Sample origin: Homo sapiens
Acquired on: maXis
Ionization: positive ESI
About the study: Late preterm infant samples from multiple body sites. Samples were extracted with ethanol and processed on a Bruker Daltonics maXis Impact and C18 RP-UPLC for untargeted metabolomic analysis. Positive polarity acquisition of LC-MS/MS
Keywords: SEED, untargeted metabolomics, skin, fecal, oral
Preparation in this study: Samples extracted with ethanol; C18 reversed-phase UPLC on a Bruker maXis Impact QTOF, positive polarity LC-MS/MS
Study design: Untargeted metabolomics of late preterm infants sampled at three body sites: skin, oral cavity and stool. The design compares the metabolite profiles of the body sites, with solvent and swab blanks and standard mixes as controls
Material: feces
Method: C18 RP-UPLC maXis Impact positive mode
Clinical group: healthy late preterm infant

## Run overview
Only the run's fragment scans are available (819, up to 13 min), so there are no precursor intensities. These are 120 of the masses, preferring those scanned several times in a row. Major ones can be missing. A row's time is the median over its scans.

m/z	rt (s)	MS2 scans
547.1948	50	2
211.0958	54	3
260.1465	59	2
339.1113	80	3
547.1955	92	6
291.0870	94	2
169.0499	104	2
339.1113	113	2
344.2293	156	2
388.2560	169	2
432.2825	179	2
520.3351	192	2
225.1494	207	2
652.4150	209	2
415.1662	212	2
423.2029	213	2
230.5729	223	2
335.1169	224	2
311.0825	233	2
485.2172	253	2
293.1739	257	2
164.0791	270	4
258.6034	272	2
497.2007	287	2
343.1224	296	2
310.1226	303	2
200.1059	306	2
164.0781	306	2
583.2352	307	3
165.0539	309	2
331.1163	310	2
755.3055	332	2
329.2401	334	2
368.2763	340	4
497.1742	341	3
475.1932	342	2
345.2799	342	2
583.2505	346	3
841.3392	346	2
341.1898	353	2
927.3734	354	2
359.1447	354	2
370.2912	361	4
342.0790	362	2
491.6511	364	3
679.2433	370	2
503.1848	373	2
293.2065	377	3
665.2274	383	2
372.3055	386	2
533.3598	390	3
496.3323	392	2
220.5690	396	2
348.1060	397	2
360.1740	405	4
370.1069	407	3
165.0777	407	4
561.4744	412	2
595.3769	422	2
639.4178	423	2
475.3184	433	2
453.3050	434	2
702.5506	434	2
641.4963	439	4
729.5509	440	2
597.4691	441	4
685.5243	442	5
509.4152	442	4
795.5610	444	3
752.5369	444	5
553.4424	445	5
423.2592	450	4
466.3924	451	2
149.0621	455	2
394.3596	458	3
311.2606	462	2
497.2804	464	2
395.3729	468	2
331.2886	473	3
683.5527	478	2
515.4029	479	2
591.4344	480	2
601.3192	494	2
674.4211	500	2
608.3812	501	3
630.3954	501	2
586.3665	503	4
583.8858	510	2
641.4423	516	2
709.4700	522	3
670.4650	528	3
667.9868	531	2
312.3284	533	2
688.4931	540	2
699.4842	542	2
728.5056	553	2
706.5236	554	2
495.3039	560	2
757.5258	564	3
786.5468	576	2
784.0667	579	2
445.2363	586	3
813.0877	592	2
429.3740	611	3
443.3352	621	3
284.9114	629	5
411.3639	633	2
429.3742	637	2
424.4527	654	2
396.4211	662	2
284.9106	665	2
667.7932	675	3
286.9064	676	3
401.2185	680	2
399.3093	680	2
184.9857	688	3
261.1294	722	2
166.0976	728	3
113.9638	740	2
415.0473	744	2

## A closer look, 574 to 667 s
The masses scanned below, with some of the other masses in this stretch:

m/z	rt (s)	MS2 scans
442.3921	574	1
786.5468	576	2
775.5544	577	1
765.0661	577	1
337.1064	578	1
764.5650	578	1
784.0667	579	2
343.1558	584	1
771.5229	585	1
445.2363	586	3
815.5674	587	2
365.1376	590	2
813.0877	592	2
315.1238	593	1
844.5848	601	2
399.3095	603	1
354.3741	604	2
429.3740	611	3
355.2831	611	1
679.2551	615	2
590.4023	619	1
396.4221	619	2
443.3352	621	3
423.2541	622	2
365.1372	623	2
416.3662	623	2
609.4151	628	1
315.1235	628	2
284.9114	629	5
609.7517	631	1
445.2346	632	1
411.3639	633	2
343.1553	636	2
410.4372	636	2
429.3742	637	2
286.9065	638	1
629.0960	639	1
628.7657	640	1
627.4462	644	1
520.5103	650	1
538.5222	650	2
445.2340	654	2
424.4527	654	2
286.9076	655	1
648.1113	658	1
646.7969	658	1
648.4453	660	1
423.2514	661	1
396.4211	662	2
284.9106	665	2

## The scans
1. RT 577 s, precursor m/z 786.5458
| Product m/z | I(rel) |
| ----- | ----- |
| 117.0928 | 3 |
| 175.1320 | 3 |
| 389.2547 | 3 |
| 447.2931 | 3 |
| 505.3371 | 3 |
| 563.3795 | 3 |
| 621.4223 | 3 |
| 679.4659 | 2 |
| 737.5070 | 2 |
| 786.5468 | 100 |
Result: Tentative composition C44H78NNaO7P+. Another ion of the same compound would help confirm this.
Assigned peaks:
  m/z 117.0928 C6H13O2+
  m/z 175.1320 C9H19O3+
  m/z 621.4223 C34H63NaO6P+
  m/z 786.5468 precursor

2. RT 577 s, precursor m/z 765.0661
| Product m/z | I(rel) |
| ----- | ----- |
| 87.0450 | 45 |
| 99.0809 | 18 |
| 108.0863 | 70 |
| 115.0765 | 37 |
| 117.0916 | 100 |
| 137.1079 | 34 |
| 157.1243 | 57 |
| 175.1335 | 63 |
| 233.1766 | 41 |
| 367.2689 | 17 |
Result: Fragments with one fitting formula: 157.1243 C9H17O2+, 137.1079 C8H13N2+, 87.0450 C4H7O2+.

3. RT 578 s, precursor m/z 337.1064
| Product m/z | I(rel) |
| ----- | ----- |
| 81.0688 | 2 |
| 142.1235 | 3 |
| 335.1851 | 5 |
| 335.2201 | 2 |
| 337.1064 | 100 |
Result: Tentative composition C18H18NaO5+. This scan alone may not settle the call.

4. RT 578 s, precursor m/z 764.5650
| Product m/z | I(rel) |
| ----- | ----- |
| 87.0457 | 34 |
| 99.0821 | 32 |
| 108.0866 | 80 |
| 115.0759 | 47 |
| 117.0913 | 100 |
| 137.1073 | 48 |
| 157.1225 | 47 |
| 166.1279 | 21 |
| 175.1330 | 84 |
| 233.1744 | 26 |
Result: Probably PC O-36:6, C44H78NO7P, as [M+H]+. This scan alone may not settle the call.
Assigned peaks:
  m/z 87.0457 C4H7O2+
  m/z 99.0821 C6H11O+
  m/z 115.0759 C6H11O2+
  m/z 117.0913 C6H13O2+
  m/z 157.1225 C9H17O2+
  m/z 175.1330 C9H19O3+
  m/z 233.1744 C12H25O4+

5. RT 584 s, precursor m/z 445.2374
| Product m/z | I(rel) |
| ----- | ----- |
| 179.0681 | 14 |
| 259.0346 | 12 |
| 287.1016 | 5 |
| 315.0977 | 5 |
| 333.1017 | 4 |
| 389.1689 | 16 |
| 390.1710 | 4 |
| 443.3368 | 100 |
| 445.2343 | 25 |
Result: Tentative composition C20H39NaO7P+. Some main peaks are unassigned, so the spectrum may be mixed.

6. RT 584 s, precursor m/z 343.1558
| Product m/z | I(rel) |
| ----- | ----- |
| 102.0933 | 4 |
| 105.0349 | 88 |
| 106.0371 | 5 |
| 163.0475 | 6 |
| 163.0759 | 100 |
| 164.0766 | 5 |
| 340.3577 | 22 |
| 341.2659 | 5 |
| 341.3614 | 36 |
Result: [M+H]+ of C20H22O5; probably Di(propylene glycol) dibenzoate, CC(COCC(C)OC(=O)c1ccccc1)OC(=O)c1ccccc1 or a near isomer. This scan alone may not settle the call.
Assigned peaks:
  m/z 105.0349 C7H5O+
  m/z 163.0759 C10H11O2+
Chance of each structure for C20H22O5 [M+H]+:
  Di(propylene glycol) dibenzoate, CC(COCC(C)OC(=O)c1ccccc1)OC(=O)c1ccccc1: 40%
  2-(2-benzoyloxypropoxy)propyl benzoate, CC(COC(=O)c1ccccc1)OCC(C)OC(=O)c1ccccc1: 11%
  2-(1-benzoyloxypropan-2-yloxy)propyl benzoate, CC(COC(=O)c1ccccc1)OC(C)COC(=O)c1ccccc1: 5%
  3-(3-benzoyloxypropoxy)propyl benzoate, O=C(OCCCOCCCOC(=O)c1ccccc1)c1ccccc1: 5%
  something else: 39%

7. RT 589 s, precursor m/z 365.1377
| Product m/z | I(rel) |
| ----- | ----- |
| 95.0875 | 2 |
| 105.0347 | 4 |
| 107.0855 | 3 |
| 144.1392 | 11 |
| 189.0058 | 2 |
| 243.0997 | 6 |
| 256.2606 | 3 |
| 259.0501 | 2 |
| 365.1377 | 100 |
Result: Tentative composition C20H22NaO5+. This scan alone may not settle the call.

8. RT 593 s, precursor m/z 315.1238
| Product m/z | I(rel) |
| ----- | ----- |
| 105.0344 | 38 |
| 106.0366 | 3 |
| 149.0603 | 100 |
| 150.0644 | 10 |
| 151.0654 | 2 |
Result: [M+H]+ of C18H18O5; probably Diethylene glycol dibenzoate, O=C(OCCOCCOC(=O)c1ccccc1)c1ccccc1 or a near isomer.
Assigned peaks:
  m/z 105.0344 C7H5O+
  m/z 149.0603 C9H9O2+
Chance of each structure for C18H18O5 [M+H]+:
  Diethylene glycol dibenzoate, O=C(OCCOCCOC(=O)c1ccccc1)c1ccccc1: 42%
  something else: 58%

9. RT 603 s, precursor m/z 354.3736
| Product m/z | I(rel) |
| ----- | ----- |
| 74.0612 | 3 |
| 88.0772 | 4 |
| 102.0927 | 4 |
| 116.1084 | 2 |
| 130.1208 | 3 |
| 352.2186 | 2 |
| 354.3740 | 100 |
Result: Ion C23H48NO+, likely [M+H]+ of C23H47NO; structure open.
Assigned peaks:
  m/z 74.0612 C3H8NO+
  m/z 88.0772 C4H10NO+
  m/z 102.0927 C5H12NO+
  m/z 116.1084 C6H14NO+
  m/z 354.3740 precursor
Chance of each structure for C23H47NO [M+H]+:
  N,N-dimethylhenicosanamide, CCCCCCCCCCCCCCCCCCCCC(=O)N(C)C: 14%
  tricosanamide, CCCCCCCCCCCCCCCCCCCCCCC(N)=O: 6%
  N-octadecylpentanamide, CCCCCCCCCCCCCCCCCCNC(=O)CCCC: 4%
  something else: 76%

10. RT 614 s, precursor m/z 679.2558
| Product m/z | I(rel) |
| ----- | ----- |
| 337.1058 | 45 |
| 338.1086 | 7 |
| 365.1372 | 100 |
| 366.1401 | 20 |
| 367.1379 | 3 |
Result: Formula candidates: C40H39O10+ 0.16.

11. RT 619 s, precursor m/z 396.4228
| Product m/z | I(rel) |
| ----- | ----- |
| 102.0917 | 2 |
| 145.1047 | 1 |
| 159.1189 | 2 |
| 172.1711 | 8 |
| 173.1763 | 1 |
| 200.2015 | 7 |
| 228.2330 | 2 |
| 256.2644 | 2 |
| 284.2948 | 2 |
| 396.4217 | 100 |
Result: Ion C26H54NO+, likely [M+H]+ of C26H53NO; structure open.
Assigned peaks:
  m/z 102.0917 C5H12NO+
  m/z 172.1711 C10H22NO+
  m/z 200.2015 C12H26NO+
  m/z 228.2330 C14H30NO+
  m/z 256.2644 C16H34NO+
  m/z 284.2948 C18H38NO+
  m/z 396.4217 precursor
Chance of each structure for C26H53NO [M+H]+:
  N-hexadecyldecanamide, CCCCCCCCCCCCCCCCNC(=O)CCCCCCCCC: 9%
  N-tetradecyldodecanamide, CCCCCCCCCCCCCCNC(=O)CCCCCCCCCCC: 7%
  N-dodecyltetradecanamide, CCCCCCCCCCCCCC(=O)NCCCCCCCCCCCC: 4%
  N-decylhexadecanamide, CCCCCCCCCCCCCCCC(=O)NCCCCCCCCCC: 4%
  something else: 76%

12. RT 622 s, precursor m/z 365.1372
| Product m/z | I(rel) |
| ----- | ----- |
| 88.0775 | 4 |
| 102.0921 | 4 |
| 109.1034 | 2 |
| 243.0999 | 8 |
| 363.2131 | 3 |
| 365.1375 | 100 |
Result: Tentative composition C20H22NaO5+. This scan alone may not settle the call.

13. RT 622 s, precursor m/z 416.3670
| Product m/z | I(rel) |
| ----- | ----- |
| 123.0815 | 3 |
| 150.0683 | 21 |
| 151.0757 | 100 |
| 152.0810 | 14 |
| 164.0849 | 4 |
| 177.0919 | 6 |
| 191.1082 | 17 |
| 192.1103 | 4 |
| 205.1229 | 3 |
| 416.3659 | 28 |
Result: Formula candidates: C26H46N3O+ 0.11.

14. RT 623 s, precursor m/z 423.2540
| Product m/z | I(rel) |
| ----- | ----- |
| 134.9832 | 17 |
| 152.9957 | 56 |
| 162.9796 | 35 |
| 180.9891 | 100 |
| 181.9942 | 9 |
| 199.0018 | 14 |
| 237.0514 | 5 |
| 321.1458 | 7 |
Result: Ion C20H40O7P+, likely [M+H]+ of C20H39O7P; structure open. This scan alone may not settle the call.
Assigned peaks:
  m/z 152.9957 C3H6O5P+
  m/z 162.9796 C4H4O5P+
  m/z 180.9891 C4H6O6P+
  m/z 237.0514 C8H14O6P+
  m/z 321.1458 C14H26O6P+
Chance of each structure for C20H39O7P [M+H]+:
  dibutyl 2-dibutoxyphosphorylbutanedioate, CCCCOC(=O)CC(C(=O)OCCCC)P(=O)(OCCCC)OCCCC: 30%
  (1,4-dioctoxy-1,4-dioxobutan-2-yl)phosphonic acid, CCCCCCCCOC(=O)CC(C(=O)OCCCCCCCC)P(=O)(O)O: 11%
  something else: 59%

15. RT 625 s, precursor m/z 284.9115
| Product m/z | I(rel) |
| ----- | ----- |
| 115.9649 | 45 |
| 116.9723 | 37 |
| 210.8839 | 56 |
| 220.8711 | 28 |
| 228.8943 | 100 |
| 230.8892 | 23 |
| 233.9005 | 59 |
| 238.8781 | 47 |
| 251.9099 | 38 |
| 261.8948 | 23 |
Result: Likely inorganic or metal-containing ion.

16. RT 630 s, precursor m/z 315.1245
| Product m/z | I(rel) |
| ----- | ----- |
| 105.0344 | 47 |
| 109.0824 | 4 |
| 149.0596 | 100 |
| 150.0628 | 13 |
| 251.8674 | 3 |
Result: [M+H]+ of C18H18O5; probably Diethylene glycol dibenzoate, O=C(OCCOCCOC(=O)c1ccccc1)c1ccccc1 or a near isomer.
Assigned peaks:
  m/z 105.0344 C7H5O+
  m/z 149.0596 C9H9O2+
Chance of each structure for C18H18O5 [M+H]+:
  Diethylene glycol dibenzoate, O=C(OCCOCCOC(=O)c1ccccc1)c1ccccc1: 42%
  something else: 58%

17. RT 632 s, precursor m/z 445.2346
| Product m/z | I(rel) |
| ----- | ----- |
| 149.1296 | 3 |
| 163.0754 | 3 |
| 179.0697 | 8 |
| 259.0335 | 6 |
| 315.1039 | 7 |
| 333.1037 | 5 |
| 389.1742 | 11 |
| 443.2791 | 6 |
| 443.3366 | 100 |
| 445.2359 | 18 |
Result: Composition C20H39NaO7P+; not identified further. Another ion of the same compound would help confirm this. Some main peaks are unassigned, so the spectrum may be mixed.

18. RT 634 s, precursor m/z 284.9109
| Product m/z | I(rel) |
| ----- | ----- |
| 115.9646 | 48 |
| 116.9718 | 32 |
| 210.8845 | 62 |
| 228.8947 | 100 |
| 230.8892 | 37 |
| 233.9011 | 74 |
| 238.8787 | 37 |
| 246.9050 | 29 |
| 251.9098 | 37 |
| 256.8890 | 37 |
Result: Likely inorganic or metal-containing ion.

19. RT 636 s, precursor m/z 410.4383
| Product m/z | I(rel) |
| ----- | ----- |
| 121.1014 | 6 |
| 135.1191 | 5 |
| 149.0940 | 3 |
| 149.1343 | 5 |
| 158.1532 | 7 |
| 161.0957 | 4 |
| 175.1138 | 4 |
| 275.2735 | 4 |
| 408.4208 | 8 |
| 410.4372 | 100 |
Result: Composition C27H56NO+; not identified further. This scan alone may not settle the call.

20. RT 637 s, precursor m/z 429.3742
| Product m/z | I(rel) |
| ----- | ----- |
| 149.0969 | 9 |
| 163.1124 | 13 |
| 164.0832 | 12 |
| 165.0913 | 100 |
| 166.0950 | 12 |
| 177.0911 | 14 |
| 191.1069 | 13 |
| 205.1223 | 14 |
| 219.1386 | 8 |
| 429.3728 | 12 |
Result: Ion C29H49O2+, likely [M+H]+ of C29H48O2; structure open.
Assigned peaks:
  m/z 149.0969 C10H13O+
  m/z 163.1124 C11H15O+
  m/z 165.0913 C10H13O2+
  m/z 177.0911 C11H13O2+
  m/z 191.1069 C12H15O2+
  m/z 205.1223 C13H17O2+
  m/z 219.1386 C14H19O2+
  m/z 429.3728 precursor

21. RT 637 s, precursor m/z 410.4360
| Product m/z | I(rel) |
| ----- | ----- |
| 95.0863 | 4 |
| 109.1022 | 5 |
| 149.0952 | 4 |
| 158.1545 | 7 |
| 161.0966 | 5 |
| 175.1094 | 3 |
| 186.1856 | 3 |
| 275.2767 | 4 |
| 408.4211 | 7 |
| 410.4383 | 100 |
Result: Ion C27H56NO+, likely [M+H]+ of C27H55NO; structure open.

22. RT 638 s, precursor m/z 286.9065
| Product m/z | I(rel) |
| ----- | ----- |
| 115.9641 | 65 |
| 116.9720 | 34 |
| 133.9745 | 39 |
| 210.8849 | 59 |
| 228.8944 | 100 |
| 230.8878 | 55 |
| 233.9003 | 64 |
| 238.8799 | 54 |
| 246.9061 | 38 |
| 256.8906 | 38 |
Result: Likely inorganic or metal-containing ion.

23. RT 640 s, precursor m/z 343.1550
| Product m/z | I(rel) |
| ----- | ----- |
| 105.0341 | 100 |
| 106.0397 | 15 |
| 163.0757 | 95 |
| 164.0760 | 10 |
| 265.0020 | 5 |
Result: [M+H]+ of C20H22O5; best candidate, uncertain: Di(propylene glycol) dibenzoate, CC(COCC(C)OC(=O)c1ccccc1)OC(=O)c1ccccc1.
Assigned peaks:
  m/z 105.0341 C7H5O+
  m/z 163.0757 C10H11O2+
Chance of each structure for C20H22O5 [M+H]+:
  Di(propylene glycol) dibenzoate, CC(COCC(C)OC(=O)c1ccccc1)OC(=O)c1ccccc1: 61%
  2-(2-benzoyloxypropoxy)propyl benzoate, CC(COC(=O)c1ccccc1)OCC(C)OC(=O)c1ccccc1: 11%
  3-(3-benzoyloxypropoxy)propyl benzoate, O=C(OCCCOCCCOC(=O)c1ccccc1)c1ccccc1: 10%
  2-(1-benzoyloxypropan-2-yloxy)propyl benzoate, CC(COC(=O)c1ccccc1)OC(C)COC(=O)c1ccccc1: 9%
  something else: 9%

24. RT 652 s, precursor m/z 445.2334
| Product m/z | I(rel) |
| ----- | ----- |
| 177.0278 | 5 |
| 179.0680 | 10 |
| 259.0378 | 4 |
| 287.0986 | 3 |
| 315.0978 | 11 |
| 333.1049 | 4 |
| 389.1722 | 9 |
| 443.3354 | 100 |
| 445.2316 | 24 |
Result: Tentative composition C20H39NaO7P+. Some main peaks are unassigned, so the spectrum may be mixed.

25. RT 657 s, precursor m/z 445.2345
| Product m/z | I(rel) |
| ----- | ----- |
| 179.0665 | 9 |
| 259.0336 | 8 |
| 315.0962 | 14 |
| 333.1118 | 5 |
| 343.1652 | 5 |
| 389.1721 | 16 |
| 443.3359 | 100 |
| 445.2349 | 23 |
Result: Tentative composition C20H39NaO7P+. Some main peaks are unassigned, so the spectrum may be mixed.

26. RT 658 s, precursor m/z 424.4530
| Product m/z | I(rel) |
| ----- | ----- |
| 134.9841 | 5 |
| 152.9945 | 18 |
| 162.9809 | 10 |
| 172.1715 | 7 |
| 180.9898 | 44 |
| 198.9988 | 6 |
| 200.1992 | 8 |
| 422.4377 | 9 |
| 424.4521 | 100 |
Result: Composition C28H58NO+; not identified further. This scan alone may not settle the call.

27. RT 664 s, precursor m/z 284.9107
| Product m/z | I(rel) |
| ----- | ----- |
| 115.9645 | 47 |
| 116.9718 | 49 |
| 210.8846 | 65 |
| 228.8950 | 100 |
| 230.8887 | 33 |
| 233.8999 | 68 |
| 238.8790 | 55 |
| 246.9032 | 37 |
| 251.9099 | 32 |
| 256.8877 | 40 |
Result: Likely inorganic or metal-containing ion.

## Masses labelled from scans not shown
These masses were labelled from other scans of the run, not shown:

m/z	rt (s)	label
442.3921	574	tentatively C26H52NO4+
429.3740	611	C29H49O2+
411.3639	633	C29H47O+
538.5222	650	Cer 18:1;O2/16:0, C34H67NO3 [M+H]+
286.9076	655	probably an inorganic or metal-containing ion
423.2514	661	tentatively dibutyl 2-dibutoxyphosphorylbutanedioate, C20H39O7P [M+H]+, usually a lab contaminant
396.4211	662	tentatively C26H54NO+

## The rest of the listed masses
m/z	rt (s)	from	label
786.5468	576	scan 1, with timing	probably [M+Na]+ of the molecule that gives 764.5650 (likely PC O-36:6)
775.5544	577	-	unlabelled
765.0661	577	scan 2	unlabelled
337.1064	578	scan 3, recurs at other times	tentatively C18H18NaO5+ (perhaps background, or a peak's tail)
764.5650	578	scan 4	likely PC O-36:6, C44H78NO7P [M+H]+
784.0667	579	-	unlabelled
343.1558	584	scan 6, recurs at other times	likely Di(propylene glycol) dibenzoate or an isomer, C20H22O5 [M+H]+, usually a lab contaminant (perhaps background, or a peak's tail)
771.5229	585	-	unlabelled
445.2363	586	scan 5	tentatively C20H39NaO7P+ (the spectrum may be mixed)
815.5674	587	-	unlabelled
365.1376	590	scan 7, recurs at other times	tentatively C20H22NaO5+ (perhaps background, or a peak's tail)
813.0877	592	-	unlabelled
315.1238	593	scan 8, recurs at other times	likely Diethylene glycol dibenzoate or an isomer, C18H18O5 [M+H]+, usually a lab contaminant (perhaps background, or a peak's tail)
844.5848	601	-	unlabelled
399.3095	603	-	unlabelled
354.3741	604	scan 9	probably C23H47NO [M+H]+
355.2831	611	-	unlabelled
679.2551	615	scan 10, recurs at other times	unlabelled (perhaps background, or a peak's tail)
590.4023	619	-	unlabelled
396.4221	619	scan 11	probably C26H53NO [M+H]+
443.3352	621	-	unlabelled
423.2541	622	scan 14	probably C20H39O7P [M+H]+
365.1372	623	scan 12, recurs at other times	tentatively C20H22NaO5+ (perhaps background, or a peak's tail)
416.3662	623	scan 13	unlabelled
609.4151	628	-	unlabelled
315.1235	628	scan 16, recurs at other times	likely Diethylene glycol dibenzoate or an isomer, C18H18O5 [M+H]+, usually a lab contaminant (perhaps background, or a peak's tail)
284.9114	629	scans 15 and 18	probably an inorganic or metal-containing ion
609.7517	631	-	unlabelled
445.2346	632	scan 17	probably C20H39NaO7P+ (the spectrum may be mixed)
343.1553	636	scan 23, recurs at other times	tentatively Di(propylene glycol) dibenzoate, C20H22O5 [M+H]+, usually a lab contaminant (perhaps background, or a peak's tail)
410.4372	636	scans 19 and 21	probably C27H55NO [M+H]+
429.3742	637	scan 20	probably C29H48O2 [M+H]+
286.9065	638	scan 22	probably an inorganic or metal-containing ion
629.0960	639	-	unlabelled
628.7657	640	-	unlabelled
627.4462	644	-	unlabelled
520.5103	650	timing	probably [M+H-H2O]+ of the molecule that gives 538.5222 (Cer 18:1;O2/16:0)
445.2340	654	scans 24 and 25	tentatively C20H39NaO7P+ (the spectrum may be mixed)
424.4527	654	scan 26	probably C28H58NO+
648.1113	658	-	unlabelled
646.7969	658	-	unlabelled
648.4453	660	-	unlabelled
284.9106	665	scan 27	probably an inorganic or metal-containing ion

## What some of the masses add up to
- At 578 s, 2 masses probably come from one molecule, likely PC O-36:6 (C44H78NO7P): 764.5650 [M+H]+ and 786.5468 [M+Na]+.
- At 650 s, 2 masses probably come from one molecule, Cer 18:1;O2/16:0 (C34H67NO3): 538.5222 [M+H]+ and 520.5103 [M+H-H2O]+.